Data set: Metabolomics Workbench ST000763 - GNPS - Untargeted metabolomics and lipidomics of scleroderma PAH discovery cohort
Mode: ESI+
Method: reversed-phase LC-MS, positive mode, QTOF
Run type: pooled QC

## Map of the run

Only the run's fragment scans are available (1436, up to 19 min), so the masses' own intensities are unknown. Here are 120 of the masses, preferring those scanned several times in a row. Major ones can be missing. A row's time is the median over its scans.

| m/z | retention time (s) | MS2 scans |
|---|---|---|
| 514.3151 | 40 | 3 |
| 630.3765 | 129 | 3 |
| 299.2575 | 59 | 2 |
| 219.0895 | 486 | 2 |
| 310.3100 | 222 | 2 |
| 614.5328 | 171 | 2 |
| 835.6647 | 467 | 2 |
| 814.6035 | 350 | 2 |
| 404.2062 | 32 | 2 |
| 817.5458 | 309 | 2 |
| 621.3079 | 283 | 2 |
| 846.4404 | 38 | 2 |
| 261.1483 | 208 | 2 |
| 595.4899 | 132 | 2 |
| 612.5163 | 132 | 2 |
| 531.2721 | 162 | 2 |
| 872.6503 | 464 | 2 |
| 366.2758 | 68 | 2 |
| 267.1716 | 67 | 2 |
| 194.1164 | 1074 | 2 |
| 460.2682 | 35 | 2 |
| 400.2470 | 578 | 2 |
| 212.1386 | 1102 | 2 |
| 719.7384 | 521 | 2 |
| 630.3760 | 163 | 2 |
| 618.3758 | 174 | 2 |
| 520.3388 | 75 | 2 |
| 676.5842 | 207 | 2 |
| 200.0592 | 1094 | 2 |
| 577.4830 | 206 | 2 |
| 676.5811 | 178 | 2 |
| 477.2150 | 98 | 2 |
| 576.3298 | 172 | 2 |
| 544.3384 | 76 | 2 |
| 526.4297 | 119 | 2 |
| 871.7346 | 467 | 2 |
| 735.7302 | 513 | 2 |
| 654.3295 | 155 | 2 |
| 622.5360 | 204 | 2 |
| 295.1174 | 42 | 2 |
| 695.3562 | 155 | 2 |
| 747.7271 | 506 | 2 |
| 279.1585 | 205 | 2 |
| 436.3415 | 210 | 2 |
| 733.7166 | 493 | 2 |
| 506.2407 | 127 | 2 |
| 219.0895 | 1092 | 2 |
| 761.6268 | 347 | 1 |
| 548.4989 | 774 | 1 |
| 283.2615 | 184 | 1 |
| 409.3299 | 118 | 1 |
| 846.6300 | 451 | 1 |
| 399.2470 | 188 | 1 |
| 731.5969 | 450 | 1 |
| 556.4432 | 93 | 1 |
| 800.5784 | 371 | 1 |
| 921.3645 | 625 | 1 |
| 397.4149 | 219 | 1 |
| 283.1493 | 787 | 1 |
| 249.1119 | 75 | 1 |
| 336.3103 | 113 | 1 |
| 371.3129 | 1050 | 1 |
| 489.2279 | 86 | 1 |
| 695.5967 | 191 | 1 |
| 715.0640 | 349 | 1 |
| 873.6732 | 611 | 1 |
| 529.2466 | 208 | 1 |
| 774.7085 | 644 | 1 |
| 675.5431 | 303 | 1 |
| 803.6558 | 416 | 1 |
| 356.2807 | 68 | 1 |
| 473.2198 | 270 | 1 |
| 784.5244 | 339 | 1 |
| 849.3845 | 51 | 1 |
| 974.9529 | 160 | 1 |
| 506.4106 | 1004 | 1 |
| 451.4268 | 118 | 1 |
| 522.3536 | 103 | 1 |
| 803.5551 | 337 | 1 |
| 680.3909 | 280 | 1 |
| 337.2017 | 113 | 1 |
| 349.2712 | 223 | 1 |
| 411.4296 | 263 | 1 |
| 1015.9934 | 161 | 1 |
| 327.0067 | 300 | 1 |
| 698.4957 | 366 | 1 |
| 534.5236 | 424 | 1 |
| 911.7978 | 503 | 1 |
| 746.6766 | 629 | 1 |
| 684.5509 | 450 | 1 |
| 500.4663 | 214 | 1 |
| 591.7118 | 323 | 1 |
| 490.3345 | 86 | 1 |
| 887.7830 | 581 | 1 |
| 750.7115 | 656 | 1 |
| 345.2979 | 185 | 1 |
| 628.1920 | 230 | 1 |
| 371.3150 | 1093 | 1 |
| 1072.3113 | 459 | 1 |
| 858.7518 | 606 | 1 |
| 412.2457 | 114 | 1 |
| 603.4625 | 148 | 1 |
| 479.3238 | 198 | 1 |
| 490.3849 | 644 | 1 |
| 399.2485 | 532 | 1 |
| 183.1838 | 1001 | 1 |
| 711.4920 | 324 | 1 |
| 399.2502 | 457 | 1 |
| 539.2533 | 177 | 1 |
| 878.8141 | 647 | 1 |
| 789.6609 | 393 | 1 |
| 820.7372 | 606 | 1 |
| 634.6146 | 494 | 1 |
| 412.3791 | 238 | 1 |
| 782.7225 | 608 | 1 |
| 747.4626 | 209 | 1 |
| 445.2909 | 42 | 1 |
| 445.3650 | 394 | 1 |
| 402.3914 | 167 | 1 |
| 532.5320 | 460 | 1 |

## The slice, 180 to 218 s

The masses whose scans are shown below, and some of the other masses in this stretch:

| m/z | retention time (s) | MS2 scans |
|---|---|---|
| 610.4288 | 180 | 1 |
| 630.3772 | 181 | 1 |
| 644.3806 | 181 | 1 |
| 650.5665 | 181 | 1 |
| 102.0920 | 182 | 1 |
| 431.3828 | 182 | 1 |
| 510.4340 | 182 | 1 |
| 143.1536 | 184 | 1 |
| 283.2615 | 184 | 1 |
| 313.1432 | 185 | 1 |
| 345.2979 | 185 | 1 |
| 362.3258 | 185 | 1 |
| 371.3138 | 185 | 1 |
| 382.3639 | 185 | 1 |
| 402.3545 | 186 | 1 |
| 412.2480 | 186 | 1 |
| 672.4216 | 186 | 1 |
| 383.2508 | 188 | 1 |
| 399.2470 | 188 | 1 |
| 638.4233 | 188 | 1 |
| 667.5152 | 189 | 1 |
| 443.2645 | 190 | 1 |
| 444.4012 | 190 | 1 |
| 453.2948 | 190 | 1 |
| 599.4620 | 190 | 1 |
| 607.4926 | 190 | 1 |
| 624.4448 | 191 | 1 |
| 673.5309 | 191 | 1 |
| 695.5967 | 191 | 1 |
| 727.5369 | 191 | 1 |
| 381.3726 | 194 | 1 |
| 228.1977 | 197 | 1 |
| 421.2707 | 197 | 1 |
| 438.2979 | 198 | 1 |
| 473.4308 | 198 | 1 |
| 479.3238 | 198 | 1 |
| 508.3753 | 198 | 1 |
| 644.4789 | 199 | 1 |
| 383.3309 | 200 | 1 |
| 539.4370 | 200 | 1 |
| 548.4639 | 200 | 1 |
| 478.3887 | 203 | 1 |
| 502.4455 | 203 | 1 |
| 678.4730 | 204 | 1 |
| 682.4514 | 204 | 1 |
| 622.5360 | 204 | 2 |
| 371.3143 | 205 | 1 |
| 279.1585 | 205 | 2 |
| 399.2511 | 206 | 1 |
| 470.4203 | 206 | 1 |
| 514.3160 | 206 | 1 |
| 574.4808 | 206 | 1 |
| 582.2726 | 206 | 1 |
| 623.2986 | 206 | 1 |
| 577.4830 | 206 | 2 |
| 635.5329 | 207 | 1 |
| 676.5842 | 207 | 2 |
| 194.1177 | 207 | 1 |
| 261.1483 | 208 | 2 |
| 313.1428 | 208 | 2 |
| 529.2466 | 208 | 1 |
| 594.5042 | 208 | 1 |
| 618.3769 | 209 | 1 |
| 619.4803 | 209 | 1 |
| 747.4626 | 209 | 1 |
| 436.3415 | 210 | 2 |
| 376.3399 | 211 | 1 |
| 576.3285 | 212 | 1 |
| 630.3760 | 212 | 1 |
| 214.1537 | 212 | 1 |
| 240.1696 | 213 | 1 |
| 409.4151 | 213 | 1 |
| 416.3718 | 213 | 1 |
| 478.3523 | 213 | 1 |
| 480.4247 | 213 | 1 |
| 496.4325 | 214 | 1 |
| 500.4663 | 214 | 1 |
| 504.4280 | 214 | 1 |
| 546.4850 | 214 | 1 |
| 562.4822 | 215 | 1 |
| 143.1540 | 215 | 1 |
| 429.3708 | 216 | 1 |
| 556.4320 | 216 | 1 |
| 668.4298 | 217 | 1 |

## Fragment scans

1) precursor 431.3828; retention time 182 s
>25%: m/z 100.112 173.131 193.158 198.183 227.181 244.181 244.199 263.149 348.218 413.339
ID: By mass alone: 100.112 C6H14N+. No confident formula. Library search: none.

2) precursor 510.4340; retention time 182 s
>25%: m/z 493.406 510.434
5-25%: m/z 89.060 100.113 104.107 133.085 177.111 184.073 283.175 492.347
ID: Tentative composition C27H60NO7+. This spectrum alone may not be enough to confirm it.

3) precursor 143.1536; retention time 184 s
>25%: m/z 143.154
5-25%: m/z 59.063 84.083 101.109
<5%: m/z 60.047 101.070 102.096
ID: Tentative composition C8H19N2+. This spectrum alone may not be enough to confirm it.

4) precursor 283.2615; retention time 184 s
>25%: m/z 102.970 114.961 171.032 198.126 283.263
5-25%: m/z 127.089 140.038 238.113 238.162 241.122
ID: The ion is C18H35O2+. A better scan would help confirm this.

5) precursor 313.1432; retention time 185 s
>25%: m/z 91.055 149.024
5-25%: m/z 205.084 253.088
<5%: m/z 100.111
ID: Likely Benzyl butyl phthalate, CCCCOC(=O)c1ccccc1C(=O)OCc1ccccc1 or a close isomer (C19H20O4, [M+H]+). (p = 0.80). Class: Benzene and substituted derivatives. A better scan would help confirm this.
Peaks:
- 149.024 = C8H5O3+
- 253.088 = C16H13O3+

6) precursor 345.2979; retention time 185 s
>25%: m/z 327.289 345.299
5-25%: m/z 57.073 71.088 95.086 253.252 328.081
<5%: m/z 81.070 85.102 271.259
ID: A weak lead: MG 17:0, C20H40O4, [M+H]+. (p = 0.62).
Peaks:
- 81.070 = C6H9+
- 85.102 = C6H13+
- 95.086 = C7H11+
- 253.252 = C17H33O+
- 327.289 = C20H39O3+
- 345.299 = C20H41O4+ (precursor)

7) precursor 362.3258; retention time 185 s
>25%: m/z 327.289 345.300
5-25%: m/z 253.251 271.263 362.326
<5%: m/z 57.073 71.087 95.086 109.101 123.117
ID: Elutes with scan 6, and the two masses fit one molecule, C20H40O4, as [M+H]+ there and [M+NH4]+ here. Probably MG 17:0, C20H40O4, as [M+NH4]+. (p = 0.83).
Peaks:
- 271.263 = C17H35O2+
- 327.289 = C20H39O3+
- 345.300 = C20H41O4+
- 362.326 = C20H44NO4+ (precursor)

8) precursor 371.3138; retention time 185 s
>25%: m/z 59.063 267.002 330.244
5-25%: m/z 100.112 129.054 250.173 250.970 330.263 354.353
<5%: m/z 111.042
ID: Tentative composition C22H43O4+. A better scan would help confirm this.

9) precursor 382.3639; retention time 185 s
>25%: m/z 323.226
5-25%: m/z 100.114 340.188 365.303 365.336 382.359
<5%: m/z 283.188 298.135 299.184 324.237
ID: Tentative composition C24H48NO2+.

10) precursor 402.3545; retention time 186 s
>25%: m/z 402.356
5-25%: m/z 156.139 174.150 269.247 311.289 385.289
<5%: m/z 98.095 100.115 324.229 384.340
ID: Tentative composition C23H48NO4+. A better scan would help confirm this.

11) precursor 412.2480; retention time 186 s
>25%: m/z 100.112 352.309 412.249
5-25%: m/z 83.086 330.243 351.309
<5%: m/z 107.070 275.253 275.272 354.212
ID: By mass alone: 100.112 C6H14N+, 83.086 C6H11+. No confident formula. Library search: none.

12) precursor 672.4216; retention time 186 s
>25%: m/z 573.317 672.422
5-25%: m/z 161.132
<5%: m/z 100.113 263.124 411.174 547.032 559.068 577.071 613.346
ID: By mass alone: 100.113 C6H14N+. No confident formula. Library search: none.

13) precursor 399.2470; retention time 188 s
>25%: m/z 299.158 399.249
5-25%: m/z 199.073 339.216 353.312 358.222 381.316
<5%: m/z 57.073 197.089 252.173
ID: Tentative composition C18H40O7P+. A better scan would help confirm this.

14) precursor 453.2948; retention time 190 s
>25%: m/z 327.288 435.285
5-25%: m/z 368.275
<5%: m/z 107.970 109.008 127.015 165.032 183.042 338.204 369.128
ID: Tentative composition C22H46O7P+. A better scan would help confirm this. (p = 0.70).
Peaks:
- 127.015 = C2H8O4P+
- 327.288 = C20H39O3+

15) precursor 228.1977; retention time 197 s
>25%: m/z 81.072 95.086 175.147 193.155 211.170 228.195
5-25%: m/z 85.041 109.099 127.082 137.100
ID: By mass alone: 95.086 C7H11+. No confident formula. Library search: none.

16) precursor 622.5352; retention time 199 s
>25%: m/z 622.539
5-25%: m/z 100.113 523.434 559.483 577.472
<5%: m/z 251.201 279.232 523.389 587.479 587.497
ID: Tentative composition C38H72NO5+. A better scan would help confirm this. (p = 0.58).
Peaks:
- 251.201 = C16H27O2+
- 279.232 = C18H31O2+
- 523.434 = C32H59O5+
- 622.539 = C38H72NO5+ (precursor)

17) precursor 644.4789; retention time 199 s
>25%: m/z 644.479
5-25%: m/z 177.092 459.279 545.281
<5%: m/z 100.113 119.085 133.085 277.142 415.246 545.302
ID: By mass alone: 119.085 C9H11+, 100.113 C6H14N+. No confident formula. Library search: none.

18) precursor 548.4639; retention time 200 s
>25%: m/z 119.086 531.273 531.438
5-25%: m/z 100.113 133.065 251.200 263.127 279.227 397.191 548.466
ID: Mass differences fit NH3 to 531.438. By mass alone: 119.086 C9H11+, 100.113 C6H14N+. No confident formula. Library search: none.

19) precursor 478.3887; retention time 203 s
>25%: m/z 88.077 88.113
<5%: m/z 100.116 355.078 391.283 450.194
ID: The ion is C29H52NO4+. A better scan would help confirm this. (p = 0.96).
Peaks:
- 88.113 = C5H14N+
- 391.283 = C24H39O4+

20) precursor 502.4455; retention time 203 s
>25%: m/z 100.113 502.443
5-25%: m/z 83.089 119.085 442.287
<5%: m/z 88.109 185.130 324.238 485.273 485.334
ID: By mass alone: 119.085 C9H11+, 100.113 C6H14N+. Tentative formulas, best first: C29H60NO5+, score 0.44. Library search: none.

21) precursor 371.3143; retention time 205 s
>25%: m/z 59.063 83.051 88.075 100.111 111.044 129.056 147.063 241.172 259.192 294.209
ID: Tentative composition C22H43O4+.

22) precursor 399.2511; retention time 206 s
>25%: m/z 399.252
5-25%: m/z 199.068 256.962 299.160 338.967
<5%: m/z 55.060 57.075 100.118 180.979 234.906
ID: Tentatively Tri(butoxyethyl)phosphate, CCCCOCCOP(=O)(OCCOCCCC)OCCOCCCC (C18H39O7P, [M+H]+).

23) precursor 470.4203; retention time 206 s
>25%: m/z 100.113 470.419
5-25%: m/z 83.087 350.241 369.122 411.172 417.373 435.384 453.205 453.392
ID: The ion is C28H56NO4+. A better scan would help confirm this.

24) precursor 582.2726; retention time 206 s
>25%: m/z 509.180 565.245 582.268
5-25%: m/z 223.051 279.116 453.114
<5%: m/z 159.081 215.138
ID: Tentative composition C29H46NO7P2+. (p = 0.59).
Peaks:
- 565.245 = C29H43O7P2+

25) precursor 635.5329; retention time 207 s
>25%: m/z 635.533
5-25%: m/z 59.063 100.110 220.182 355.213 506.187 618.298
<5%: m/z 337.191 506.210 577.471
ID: Tentative composition C38H71N2O5+. This ion alone may not settle the call.

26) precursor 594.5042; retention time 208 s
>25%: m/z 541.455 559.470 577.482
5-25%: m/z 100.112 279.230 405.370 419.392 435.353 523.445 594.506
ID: Mass differences fit NH3 to 577.482, H2O + NH3 to 559.470. By mass alone: 100.112 C6H14N+. No confident formula. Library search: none.

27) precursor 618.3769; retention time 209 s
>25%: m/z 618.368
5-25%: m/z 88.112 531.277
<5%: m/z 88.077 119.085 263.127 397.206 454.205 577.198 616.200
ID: By mass alone: 119.085 C9H11+, 88.112 C5H14N+. Tentative formulas, best first: C38H52NO6+, score 0.18. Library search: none.

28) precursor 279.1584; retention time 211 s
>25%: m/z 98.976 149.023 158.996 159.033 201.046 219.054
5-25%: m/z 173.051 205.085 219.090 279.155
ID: Reads as calcium adduct ion (CaC10H27N2O4+). (p = 0.73)

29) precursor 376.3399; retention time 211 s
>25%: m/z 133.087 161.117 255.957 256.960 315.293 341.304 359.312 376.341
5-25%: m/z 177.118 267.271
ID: A weak lead: MG 18:0, C21H42O4, [M+NH4]+.

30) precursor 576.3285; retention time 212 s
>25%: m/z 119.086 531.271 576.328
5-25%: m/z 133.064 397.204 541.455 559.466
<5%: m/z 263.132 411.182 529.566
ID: Mass differences fit C2H7N to 531.271. By mass alone: 119.086 C9H11+. No confident formula. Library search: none.

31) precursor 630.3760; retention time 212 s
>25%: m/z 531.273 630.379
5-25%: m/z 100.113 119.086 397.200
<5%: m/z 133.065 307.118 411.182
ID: By mass alone: 119.086 C9H11+. Tentative formulas, best first: C32H57NO9P+, score 0.32; C39H52NO6+, score 0.18. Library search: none.

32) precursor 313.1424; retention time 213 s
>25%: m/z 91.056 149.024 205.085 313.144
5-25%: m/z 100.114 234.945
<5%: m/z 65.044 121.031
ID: The ion is C19H21O4+. A better scan would help confirm this.

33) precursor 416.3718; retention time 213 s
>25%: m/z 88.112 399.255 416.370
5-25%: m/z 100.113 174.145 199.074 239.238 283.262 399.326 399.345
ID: By mass alone: 88.112 C5H14N+. No confident formula. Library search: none.

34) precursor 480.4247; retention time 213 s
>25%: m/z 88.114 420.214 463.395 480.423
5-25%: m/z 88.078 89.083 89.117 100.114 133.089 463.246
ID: The ion is C26H58NO6+. A better scan would help confirm this.

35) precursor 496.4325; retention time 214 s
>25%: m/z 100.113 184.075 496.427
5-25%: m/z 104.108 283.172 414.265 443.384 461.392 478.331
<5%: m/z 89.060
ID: By mass alone: 104.108 C5H14NO+, 100.113 C6H14N+, 89.060 C4H9O2+. Possible markers: 104.108 (choline). No confident formula. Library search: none.

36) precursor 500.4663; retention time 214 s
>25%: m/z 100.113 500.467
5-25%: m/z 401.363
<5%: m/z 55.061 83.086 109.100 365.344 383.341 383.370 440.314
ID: Tentative formulas, best first: C30H62NO4+, score 0.86. Assuming C30H62NO4+: fragments: 401.363 C24H49O4+, 383.370 C28H47+, 109.100 C8H13+, 100.113 C6H14N+, 83.086 C6H11+. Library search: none.

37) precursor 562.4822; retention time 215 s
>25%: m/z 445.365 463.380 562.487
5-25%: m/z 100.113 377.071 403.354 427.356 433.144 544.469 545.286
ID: By mass alone: 100.113 C6H14N+. No confident formula. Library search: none.

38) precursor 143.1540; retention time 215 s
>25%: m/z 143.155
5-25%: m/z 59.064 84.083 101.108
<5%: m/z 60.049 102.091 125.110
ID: Likely formula C8H18N2 ([M+H]+, ion C8H19N2+).

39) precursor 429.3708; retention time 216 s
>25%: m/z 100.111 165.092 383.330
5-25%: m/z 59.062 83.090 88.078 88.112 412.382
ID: Mass differences fit C2H6O to 383.330. By mass alone: 100.111 C6H14N+, 88.112 C5H14N+. No confident formula. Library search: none.

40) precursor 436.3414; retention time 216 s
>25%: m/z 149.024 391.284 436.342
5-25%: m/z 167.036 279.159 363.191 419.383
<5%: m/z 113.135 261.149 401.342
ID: Likely formula C26H42O4 ([M+NH4]+, ion C26H46NO4+). A better scan would help confirm this. (p = 0.74).
Peaks:
- 149.024 = C8H5O3+
- 279.159 = C16H23O4+
- 391.284 = C24H39O4+
- 436.342 = C26H46NO4+ (precursor)

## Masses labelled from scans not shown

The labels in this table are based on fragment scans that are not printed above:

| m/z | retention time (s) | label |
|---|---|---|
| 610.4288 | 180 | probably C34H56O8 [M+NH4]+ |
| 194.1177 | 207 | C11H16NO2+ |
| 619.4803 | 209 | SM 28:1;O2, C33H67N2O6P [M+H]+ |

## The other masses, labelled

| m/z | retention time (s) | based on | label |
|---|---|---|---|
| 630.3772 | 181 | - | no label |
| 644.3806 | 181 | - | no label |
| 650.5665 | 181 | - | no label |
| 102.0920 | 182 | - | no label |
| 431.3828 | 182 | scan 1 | no label |
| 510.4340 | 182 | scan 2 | tentatively C27H60NO7+ |
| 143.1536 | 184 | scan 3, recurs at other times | tentatively C8H19N2+ (perhaps background, or a peak's tail) |
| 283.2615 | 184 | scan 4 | probably C18H35O2+ |
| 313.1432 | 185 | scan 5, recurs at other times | likely Benzyl butyl phthalate or an isomer, C19H20O4 [M+H]+, usually a lab contaminant (perhaps background, or a peak's tail) |
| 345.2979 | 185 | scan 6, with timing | probably [M+H]+ of the molecule that gives 362.3258 (likely MG 17:0) |
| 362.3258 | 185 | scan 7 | likely MG 17:0, C20H40O4 [M+NH4]+ |
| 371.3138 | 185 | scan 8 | tentatively C22H43O4+ |
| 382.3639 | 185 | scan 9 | tentatively C24H48NO2+ |
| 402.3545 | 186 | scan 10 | tentatively C23H48NO4+ |
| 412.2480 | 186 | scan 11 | no label |
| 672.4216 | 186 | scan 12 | no label |
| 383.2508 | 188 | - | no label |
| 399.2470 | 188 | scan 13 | tentatively C18H40O7P+ |
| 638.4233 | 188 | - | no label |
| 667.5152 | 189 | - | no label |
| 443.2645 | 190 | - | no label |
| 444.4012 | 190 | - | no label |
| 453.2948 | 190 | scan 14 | tentatively C22H46O7P+ |
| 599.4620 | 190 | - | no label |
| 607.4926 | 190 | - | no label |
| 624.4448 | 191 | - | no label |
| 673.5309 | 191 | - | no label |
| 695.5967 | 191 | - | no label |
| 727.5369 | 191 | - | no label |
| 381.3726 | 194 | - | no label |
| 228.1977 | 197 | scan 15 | no label |
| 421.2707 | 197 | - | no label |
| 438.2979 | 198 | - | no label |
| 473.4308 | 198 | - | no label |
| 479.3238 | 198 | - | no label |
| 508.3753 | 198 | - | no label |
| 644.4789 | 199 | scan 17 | no label |
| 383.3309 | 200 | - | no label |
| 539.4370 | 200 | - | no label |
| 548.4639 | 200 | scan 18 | no label |
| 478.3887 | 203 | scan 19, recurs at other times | probably C29H52NO4+ (perhaps background, or a peak's tail) |
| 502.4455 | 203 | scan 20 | no label |
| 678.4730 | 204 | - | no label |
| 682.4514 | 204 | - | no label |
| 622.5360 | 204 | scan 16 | tentatively C38H72NO5+ |
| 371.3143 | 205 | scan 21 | tentatively C22H43O4+ |
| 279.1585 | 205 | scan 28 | probably a calcium adduct ion |
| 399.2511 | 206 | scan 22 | tentatively Tri(butoxyethyl)phosphate, C18H39O7P [M+H]+, usually a lab contaminant |
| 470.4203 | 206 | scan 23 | probably C28H56NO4+ |
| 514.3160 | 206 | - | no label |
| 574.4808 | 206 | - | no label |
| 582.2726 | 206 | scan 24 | tentatively C29H46NO7P2+ |
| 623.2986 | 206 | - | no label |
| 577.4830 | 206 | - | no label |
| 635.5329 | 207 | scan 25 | tentatively C38H71N2O5+ |
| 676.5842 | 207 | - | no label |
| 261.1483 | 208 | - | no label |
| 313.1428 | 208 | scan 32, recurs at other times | probably C19H21O4+ (perhaps background, or a peak's tail) |
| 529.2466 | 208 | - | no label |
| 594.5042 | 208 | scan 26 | no label |
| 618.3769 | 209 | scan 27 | no label |
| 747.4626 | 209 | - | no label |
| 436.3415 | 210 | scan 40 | probably C26H42O4 [M+NH4]+ |
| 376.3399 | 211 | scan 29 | tentatively MG 18:0, C21H42O4 [M+NH4]+ |
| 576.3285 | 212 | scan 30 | no label |
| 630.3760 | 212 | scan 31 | no label |
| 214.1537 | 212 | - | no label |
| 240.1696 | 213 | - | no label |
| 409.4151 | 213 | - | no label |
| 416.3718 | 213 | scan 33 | no label |
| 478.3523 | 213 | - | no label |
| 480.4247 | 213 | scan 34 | probably C26H58NO6+ |
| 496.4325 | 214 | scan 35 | no label |
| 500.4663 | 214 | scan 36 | no label |
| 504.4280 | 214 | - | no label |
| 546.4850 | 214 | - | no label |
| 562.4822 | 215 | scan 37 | no label |
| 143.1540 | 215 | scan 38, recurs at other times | probably C8H18N2 [M+H]+ (perhaps background, or a peak's tail) |
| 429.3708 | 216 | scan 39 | no label |
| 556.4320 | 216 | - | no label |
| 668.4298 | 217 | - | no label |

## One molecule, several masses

- At 185 s, 2 masses probably come from one molecule, likely MG 17:0 (C20H40O4): 362.3258 [M+NH4]+ and 345.2979 [M+H]+.